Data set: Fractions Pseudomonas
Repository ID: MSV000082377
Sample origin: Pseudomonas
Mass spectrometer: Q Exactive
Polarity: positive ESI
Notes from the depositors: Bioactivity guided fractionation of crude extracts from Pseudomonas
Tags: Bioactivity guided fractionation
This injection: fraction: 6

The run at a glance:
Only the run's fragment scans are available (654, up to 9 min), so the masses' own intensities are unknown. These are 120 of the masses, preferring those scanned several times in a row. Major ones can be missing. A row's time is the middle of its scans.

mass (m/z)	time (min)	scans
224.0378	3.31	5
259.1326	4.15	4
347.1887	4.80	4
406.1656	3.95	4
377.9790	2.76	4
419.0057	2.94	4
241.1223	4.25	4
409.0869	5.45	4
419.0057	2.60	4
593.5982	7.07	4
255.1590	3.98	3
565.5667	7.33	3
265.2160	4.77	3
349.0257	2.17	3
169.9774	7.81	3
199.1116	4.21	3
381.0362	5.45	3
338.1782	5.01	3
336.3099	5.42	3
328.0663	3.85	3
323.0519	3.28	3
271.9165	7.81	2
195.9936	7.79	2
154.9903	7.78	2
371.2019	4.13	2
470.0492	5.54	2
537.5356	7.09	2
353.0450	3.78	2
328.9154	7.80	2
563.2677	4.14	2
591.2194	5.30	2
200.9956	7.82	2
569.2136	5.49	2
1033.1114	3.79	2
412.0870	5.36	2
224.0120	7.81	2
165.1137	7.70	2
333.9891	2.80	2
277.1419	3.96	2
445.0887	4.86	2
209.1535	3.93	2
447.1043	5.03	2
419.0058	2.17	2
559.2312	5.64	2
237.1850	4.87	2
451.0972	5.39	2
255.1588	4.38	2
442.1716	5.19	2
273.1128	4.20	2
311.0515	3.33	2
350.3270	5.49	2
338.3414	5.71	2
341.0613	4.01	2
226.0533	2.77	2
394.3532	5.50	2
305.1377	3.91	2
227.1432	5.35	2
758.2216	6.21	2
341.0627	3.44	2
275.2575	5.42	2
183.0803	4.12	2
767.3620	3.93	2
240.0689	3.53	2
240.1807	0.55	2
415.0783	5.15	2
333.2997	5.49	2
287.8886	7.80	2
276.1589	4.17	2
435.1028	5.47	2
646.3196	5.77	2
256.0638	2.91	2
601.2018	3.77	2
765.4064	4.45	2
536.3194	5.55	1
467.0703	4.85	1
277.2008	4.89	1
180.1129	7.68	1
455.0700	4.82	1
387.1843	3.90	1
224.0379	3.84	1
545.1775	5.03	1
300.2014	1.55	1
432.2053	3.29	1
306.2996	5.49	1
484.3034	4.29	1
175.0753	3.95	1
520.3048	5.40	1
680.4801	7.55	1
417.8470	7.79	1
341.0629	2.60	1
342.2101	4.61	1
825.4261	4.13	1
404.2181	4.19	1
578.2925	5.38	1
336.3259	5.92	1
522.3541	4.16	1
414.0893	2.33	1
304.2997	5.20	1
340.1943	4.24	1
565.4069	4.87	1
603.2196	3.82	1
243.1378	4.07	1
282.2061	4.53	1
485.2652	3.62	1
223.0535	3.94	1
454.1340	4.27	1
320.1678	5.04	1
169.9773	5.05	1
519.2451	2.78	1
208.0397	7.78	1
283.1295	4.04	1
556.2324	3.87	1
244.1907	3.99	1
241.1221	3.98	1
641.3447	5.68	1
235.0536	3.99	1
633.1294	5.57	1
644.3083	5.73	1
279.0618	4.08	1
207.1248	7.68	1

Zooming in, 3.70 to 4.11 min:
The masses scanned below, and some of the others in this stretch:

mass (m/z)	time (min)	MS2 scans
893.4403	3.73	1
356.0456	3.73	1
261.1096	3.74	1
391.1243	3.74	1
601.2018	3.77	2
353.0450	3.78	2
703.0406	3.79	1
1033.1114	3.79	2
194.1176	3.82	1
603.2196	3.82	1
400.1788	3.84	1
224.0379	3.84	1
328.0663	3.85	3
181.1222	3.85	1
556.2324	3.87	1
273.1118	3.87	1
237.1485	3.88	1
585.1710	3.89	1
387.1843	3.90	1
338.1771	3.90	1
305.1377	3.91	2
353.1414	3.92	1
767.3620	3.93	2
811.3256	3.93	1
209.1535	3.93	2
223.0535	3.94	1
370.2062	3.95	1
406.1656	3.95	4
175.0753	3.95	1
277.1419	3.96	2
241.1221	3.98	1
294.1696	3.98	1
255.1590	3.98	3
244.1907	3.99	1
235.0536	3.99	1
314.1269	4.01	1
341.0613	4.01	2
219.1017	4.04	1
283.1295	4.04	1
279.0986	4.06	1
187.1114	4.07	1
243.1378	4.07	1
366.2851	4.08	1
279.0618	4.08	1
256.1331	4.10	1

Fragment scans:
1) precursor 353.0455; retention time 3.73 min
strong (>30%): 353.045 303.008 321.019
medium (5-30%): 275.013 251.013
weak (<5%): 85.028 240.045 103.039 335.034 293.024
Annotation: Losses from the precursor: CH4O to 321.019. Small ions: 85.028 C4H5O2+. Ranked ion formulas (unconfirmed): C17H14NaO5S+, score 0.46; C16H15Cl2N2O3+, score 0.09.

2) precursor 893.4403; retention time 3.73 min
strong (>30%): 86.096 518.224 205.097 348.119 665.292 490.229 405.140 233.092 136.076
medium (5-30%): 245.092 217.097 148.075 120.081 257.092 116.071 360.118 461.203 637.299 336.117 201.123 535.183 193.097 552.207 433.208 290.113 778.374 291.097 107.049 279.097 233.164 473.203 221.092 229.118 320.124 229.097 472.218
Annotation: C44H61N8O12+; most likely C44H60N8O12 as [M+H]+. No structure assigned. Confidence 0.95.
Peaks: 86.096 C5H12N+; 107.049 C7H7O+; 116.071 C5H10NO2+; 120.081 C8H10N+; 136.076 C8H10NO+; 148.075 C9H10NO+; 193.097 C10H13N2O2+; 201.123 C9H17N2O3+; 205.097 C11H13N2O2+; 217.097 C12H13N2O2+; 221.092 C11H13N2O3+; 229.097 C13H13N2O2+; 229.118 C10H17N2O4+; 233.092 C12H13N2O3+; 233.164 C14H21N2O+; 245.092 C13H13N2O3+; 257.092 C14H13N2O3+; 291.097 C14H15N2O5+; 360.118 C17H18N3O6+; 778.374 C39H52N7O10+

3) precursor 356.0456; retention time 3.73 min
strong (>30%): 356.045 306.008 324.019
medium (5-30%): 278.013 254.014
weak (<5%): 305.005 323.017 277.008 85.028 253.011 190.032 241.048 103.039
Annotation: C16H16Cl2NO4+; most likely C16H15Cl2NO4 as [M+H]+. No structure assigned. Confidence 0.71.
Peaks: 85.028 C4H5O2+; 254.014 C12H10Cl2NO+; 278.013 C14H10Cl2NO+ loss of C2H6O3; 306.008 C15H10Cl2NO2+; 324.019 C15H12Cl2NO3+ loss of CH4O; 356.045 C16H16Cl2NO4+ precursor
Ranked candidates for C16H15Cl2NO4 [M+H]+: 46% COC(=O)C1=C(C)NC(C)=C(C(=O)O)C1c1cccc(Cl)c1Cl; 3% COC(=O)C1=C(C)NC(C)=CC1(C(=O)O)c1cccc(Cl)c1Cl; 51% something else

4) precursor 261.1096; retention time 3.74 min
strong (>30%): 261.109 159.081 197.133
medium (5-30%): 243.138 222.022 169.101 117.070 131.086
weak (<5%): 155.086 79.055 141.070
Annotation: C13H18NaO4+; most likely C13H18O4 as [M+Na]+. No structure assigned. Confidence 0.90. Class: Benzene and substituted derivatives. Another ion of the same compound would help confirm this.
Peaks: 79.055 C6H7+; 117.070 C9H9+; 131.086 C10H11+; 141.070 C11H9+; 155.086 C12H11+; 159.081 C11H11O+; 169.101 C13H13+; 261.109 C13H18NaO4+ precursor

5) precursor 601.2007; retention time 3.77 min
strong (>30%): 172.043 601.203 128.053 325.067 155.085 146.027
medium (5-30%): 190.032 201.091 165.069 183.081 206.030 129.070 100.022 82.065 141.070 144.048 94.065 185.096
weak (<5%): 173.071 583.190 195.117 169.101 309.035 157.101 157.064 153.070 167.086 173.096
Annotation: Best ion formula, uncertain: C30H37N2O7S2+. Confidence 0.66.
Peaks: 82.065 C5H8N+; 94.065 C6H8N+; 100.022 C4H6NS+; 128.053 C6H10NS+; 129.070 C10H9+; 141.070 C11H9+; 144.048 C6H10NOS+; 146.027 C5H8NO2S+; 155.085 C12H11+; 172.043 C7H10NO2S+; 185.096 C13H13O+; 190.032 C10H8NOS+; 201.091 C13H13O2+; 601.203 C30H37N2O7S2+ precursor

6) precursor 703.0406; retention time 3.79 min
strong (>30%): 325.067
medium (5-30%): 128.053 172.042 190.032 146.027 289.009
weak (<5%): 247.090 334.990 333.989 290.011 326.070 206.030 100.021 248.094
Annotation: Level 4: C19H21F3N2O21S | [M+H]+.
Peaks: 172.042 C7H10NO2S+

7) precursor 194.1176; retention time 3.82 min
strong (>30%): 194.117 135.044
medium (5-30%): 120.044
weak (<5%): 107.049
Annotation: C11H16NO2+; most likely C11H15NO2 as [M+H]+. No structure assigned. Confidence 0.91.
Peaks: 107.049 C7H7O+ loss of C4H9NO; 120.044 C7H6NO+ loss of C4H10O; 135.044 C8H7O2+ loss of C3H9N; 194.117 C11H16NO2+ precursor
Ranked candidates for C11H15NO2 [M+H]+: 8% 1,3-Benzodioxolylbutanamine, CCC(N)Cc1ccc2c(c1)OCO2; 7% CNC(C)Cc1cccc(C(=O)O)c1 (in silico); 85% something else

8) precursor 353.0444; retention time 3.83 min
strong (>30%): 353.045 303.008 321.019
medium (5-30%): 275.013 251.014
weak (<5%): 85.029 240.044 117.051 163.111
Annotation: Losses from the precursor: CH4O to 321.019. Ranked ion formulas (unconfirmed): C16H15Cl2N2O3+, score 0.14.

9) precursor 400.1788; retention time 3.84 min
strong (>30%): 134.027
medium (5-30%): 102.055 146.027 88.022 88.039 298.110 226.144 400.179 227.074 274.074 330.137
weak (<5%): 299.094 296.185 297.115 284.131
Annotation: C19H30NO6S+; most likely C19H29NO6S as [M+H]+. No structure assigned. Confidence 0.92. Class: Carboxylic acids and derivatives.
Peaks: 88.022 C3H6NS+; 88.039 C3H6NO2+; 102.055 C4H8NO2+; 134.027 C4H8NO2S+; 146.027 C5H8NO2S+; 226.144 C12H20NO3+; 227.074 C11H15O3S+; 274.074 C11H16NO5S+; 298.110 C14H20NO4S+; 330.137 C15H24NO5S+ loss of C4H6O; 400.179 C19H30NO6S+ precursor

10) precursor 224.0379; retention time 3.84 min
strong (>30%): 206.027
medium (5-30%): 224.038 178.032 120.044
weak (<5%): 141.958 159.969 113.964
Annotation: C10H10NO3S+; most likely C10H9NO3S as [M+H]+. No structure assigned. Confidence 0.94.
Peaks: 120.044 C7H6NO+; 178.032 C9H8NOS+ loss of CH2O2; 206.027 C10H8NO2S+ loss of H2O; 224.038 C10H10NO3S+ precursor
Ranked candidates for C10H9NO3S [M+H]+: 13% Dihydroaeruginoic acid, O=C(O)C1CSC(c2ccccc2O)=N1; 87% something else

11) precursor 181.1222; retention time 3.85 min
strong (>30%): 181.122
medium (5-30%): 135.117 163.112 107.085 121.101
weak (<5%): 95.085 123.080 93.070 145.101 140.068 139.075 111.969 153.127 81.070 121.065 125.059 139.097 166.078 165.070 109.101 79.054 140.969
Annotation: [M+H]+, C11H16O2, CC1(C)CCCC2(C)OC(=O)C=C12, Dihydroactinidiolide [level 2]. Belongs to Benzofurans.
Peaks: 81.070 C6H9+; 93.070 C7H9+ loss of C4H8O2; 95.085 C7H11+ loss of C4H6O2; 107.085 C8H11+ loss of C3H6O2; 109.101 C8H13+ loss of C3H4O2; 121.101 C9H13+ loss of C2H4O2; 123.080 C8H11O+ loss of C3H6O; 125.059 C7H9O2+ loss of C4H8; 135.117 C10H15+ loss of CH2O2; 139.075 C8H11O2+ loss of C3H6; 145.101 C11H13+ loss of 2 H2O; 153.127 C10H17O+ loss of CO; 163.112 C11H15O+ loss of H2O; 181.122 C11H17O2+ precursor

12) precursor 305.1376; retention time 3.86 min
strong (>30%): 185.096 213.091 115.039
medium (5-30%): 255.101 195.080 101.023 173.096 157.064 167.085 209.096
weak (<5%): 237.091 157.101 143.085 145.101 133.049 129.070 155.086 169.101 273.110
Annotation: C17H21O5+; most likely C17H20O5 as [M+H]+. No structure assigned. Confidence 0.85.
Peaks: 101.023 C4H5O3+; 115.039 C5H7O3+; 143.085 C11H11+; 145.101 C11H13+; 157.064 C11H9O+; 157.101 C12H13+; 167.085 C13H11+; 173.096 C12H13O+; 185.096 C13H13O+; 195.080 C14H11O+; 209.096 C15H13O+; 213.091 C14H13O2+ loss of C3H8O3; 237.091 C16H13O2+; 255.101 C16H15O3+

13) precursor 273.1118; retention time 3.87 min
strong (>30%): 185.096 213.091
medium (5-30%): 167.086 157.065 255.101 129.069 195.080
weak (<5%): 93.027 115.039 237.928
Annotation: Ion formula C16H17O4+; adduct and structure open. Confidence 1.00.
Peaks: 129.069 C10H9+; 157.065 C11H9O+; 167.086 C13H11+; 185.096 C13H13O+ loss of C3H4O3; 195.080 C14H11O+ loss of C2H6O3; 213.091 C14H13O2+ loss of C2H4O2; 255.101 C16H15O3+ loss of H2O

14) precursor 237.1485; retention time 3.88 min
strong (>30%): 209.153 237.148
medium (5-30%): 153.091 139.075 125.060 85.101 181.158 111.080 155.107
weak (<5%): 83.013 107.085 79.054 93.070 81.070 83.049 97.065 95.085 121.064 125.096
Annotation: Ion formula C14H21O3+; adduct and structure open. Confidence 1.00.
Peaks: 79.054 C6H7+; 83.013 C4H3O2+; 85.101 C6H13+; 107.085 C8H11+; 111.080 C7H11O+; 125.060 C7H9O2+; 139.075 C8H11O2+ loss of C6H10O; 153.091 C9H13O2+ loss of C5H8O; 155.107 C9H15O2+ loss of C5H6O; 181.158 C12H21O+ loss of C2O2; 209.153 C13H21O2+ loss of CO; 237.148 C14H21O3+ precursor

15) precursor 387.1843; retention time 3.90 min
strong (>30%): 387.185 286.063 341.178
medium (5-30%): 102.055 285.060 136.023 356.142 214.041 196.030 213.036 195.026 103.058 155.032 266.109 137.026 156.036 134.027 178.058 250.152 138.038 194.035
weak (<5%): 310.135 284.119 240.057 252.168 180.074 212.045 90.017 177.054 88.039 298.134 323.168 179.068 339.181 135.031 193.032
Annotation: Losses from the precursor: CH5N to 356.142, CH2O2 to 341.178. Small ions: 102.055 C4H8NO2+, 88.039 C3H6NO2+. Ranked ion formulas (unconfirmed): C20H27N4O2S+, score 0.10.

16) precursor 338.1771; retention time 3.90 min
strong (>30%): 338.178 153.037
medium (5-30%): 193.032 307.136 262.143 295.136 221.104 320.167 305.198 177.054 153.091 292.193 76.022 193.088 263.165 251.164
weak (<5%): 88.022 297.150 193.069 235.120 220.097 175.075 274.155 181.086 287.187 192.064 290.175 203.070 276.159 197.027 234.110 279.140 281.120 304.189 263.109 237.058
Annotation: Best ion formula, uncertain: C18H28NO3S+. Confidence 0.72.
Peaks: 76.022 C2H6NS+; 88.022 C3H6NS+; 153.037 C8H9OS+; 153.091 C9H13O2+; 175.075 C11H11O2+; 177.054 C10H9O3+; 181.086 C10H13O3+; 192.064 C10H10NO3+; 193.032 C10H9O2S+; 197.027 C9H9O3S+; 203.070 C12H11O3+; 220.097 C12H14NO3+; 221.104 C12H15NO3+•; 251.164 C15H23O3+ loss of C3H5NS; 262.143 C15H20NO3+ loss of C3H8S; 263.165 C16H23O3+ loss of C2H5NS; 276.159 C16H22NO3+ loss of C2H6S; 279.140 C16H23O2S+ loss of C2H5NO; 281.120 C15H21O3S+ loss of C3H7N; 290.175 C17H24NO3+ loss of CH4S; 295.136 C16H23O3S+ loss of C2H5N; 297.150 C16H25O3S+ loss of C2H3N; 305.198 C18H27NO3+•; 307.136 C17H23O3S+ loss of CH5N; 320.167 C18H26NO2S+ loss of H2O; 338.178 C18H28NO3S+ precursor

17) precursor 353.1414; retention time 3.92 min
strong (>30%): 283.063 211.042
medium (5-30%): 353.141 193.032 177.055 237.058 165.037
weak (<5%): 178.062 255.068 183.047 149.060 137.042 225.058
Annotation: Best ion formula, uncertain: C18H25O5S+. Confidence 0.73.
Peaks: 165.037 C9H9OS+; 177.055 C10H9O3+; 193.032 C10H9O2S+; 211.042 C10H11O3S+; 237.058 C12H13O3S+; 283.063 C13H15O5S+ loss of C5H10; 353.141 C18H25O5S+ precursor
Ranked candidates for C18H24O5S [M+H]+: 38% CCC(CC)OC1=C(c2ccc(S(C)(=O)=O)cc2)C(C)(C)OC1=O; 3% CCCCCOC1=C(c2ccc(S(C)(=O)=O)cc2)C(C)(C)OC1=O; 59% something else

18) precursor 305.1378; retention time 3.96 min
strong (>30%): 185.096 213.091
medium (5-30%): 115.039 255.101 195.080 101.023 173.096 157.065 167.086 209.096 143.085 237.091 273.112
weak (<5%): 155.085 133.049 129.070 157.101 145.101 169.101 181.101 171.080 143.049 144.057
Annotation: C17H21O5+; most likely C17H20O5 as [M+H]+. No structure assigned. Confidence 0.85.
Peaks: 101.023 C4H5O3+; 115.039 C5H7O3+; 133.049 C5H9O4+; 143.085 C11H11+; 155.085 C12H11+; 157.065 C11H9O+; 167.086 C13H11+; 173.096 C12H13O+; 185.096 C13H13O+; 195.080 C14H11O+; 209.096 C15H13O+; 213.091 C14H13O2+ loss of C3H8O3; 237.091 C16H13O2+; 255.101 C16H15O3+; 273.112 C16H17O4+ loss of CH4O

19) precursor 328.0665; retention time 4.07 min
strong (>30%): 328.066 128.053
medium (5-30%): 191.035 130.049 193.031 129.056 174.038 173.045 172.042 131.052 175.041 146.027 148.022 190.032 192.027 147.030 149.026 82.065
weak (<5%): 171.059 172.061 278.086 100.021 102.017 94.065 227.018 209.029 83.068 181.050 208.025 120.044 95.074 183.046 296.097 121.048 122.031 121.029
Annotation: Small ions: 94.065 C6H8N+, 82.065 C5H8N+.

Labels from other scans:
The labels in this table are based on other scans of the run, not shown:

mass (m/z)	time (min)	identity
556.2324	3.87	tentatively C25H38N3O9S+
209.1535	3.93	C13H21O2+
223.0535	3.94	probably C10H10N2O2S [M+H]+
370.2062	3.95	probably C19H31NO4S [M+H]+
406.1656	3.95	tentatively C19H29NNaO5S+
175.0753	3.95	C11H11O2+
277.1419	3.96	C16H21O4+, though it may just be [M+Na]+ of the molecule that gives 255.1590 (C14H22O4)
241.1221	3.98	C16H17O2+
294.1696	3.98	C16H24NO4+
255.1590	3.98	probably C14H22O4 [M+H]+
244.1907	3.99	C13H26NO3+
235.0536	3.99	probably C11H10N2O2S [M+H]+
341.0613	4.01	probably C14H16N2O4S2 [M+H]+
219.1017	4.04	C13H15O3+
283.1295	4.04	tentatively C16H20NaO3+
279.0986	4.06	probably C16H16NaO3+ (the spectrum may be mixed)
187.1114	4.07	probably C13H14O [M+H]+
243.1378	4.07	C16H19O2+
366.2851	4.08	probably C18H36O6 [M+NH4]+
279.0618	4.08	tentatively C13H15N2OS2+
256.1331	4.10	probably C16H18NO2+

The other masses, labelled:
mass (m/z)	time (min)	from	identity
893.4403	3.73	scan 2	probably C44H60N8O12 [M+H]+
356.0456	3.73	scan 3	probably C16H15Cl2NO4 [M+H]+
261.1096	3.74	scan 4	probably C13H18O4 [M+Na]+
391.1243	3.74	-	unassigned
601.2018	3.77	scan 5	tentatively C30H37N2O7S2+
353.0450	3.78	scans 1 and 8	unassigned
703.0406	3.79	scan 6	probably C19H21F3N2O21S [M+H]+
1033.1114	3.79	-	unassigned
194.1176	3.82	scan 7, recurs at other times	probably C11H15NO2 [M+H]+ (perhaps background, or a peak's tail)
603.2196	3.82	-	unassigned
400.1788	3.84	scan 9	probably C19H29NO6S [M+H]+
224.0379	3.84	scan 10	probably C10H9NO3S [M+H]+
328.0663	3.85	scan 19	unassigned
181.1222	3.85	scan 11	putatively Dihydroactinidiolide, C11H16O2 [M+H]+
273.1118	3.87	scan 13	C16H17O4+
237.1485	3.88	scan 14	C14H21O3+
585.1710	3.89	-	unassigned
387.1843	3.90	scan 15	unassigned
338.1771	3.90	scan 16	tentatively C18H28NO3S+
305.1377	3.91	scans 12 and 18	probably C17H20O5 [M+H]+
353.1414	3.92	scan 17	tentatively C18H25O5S+
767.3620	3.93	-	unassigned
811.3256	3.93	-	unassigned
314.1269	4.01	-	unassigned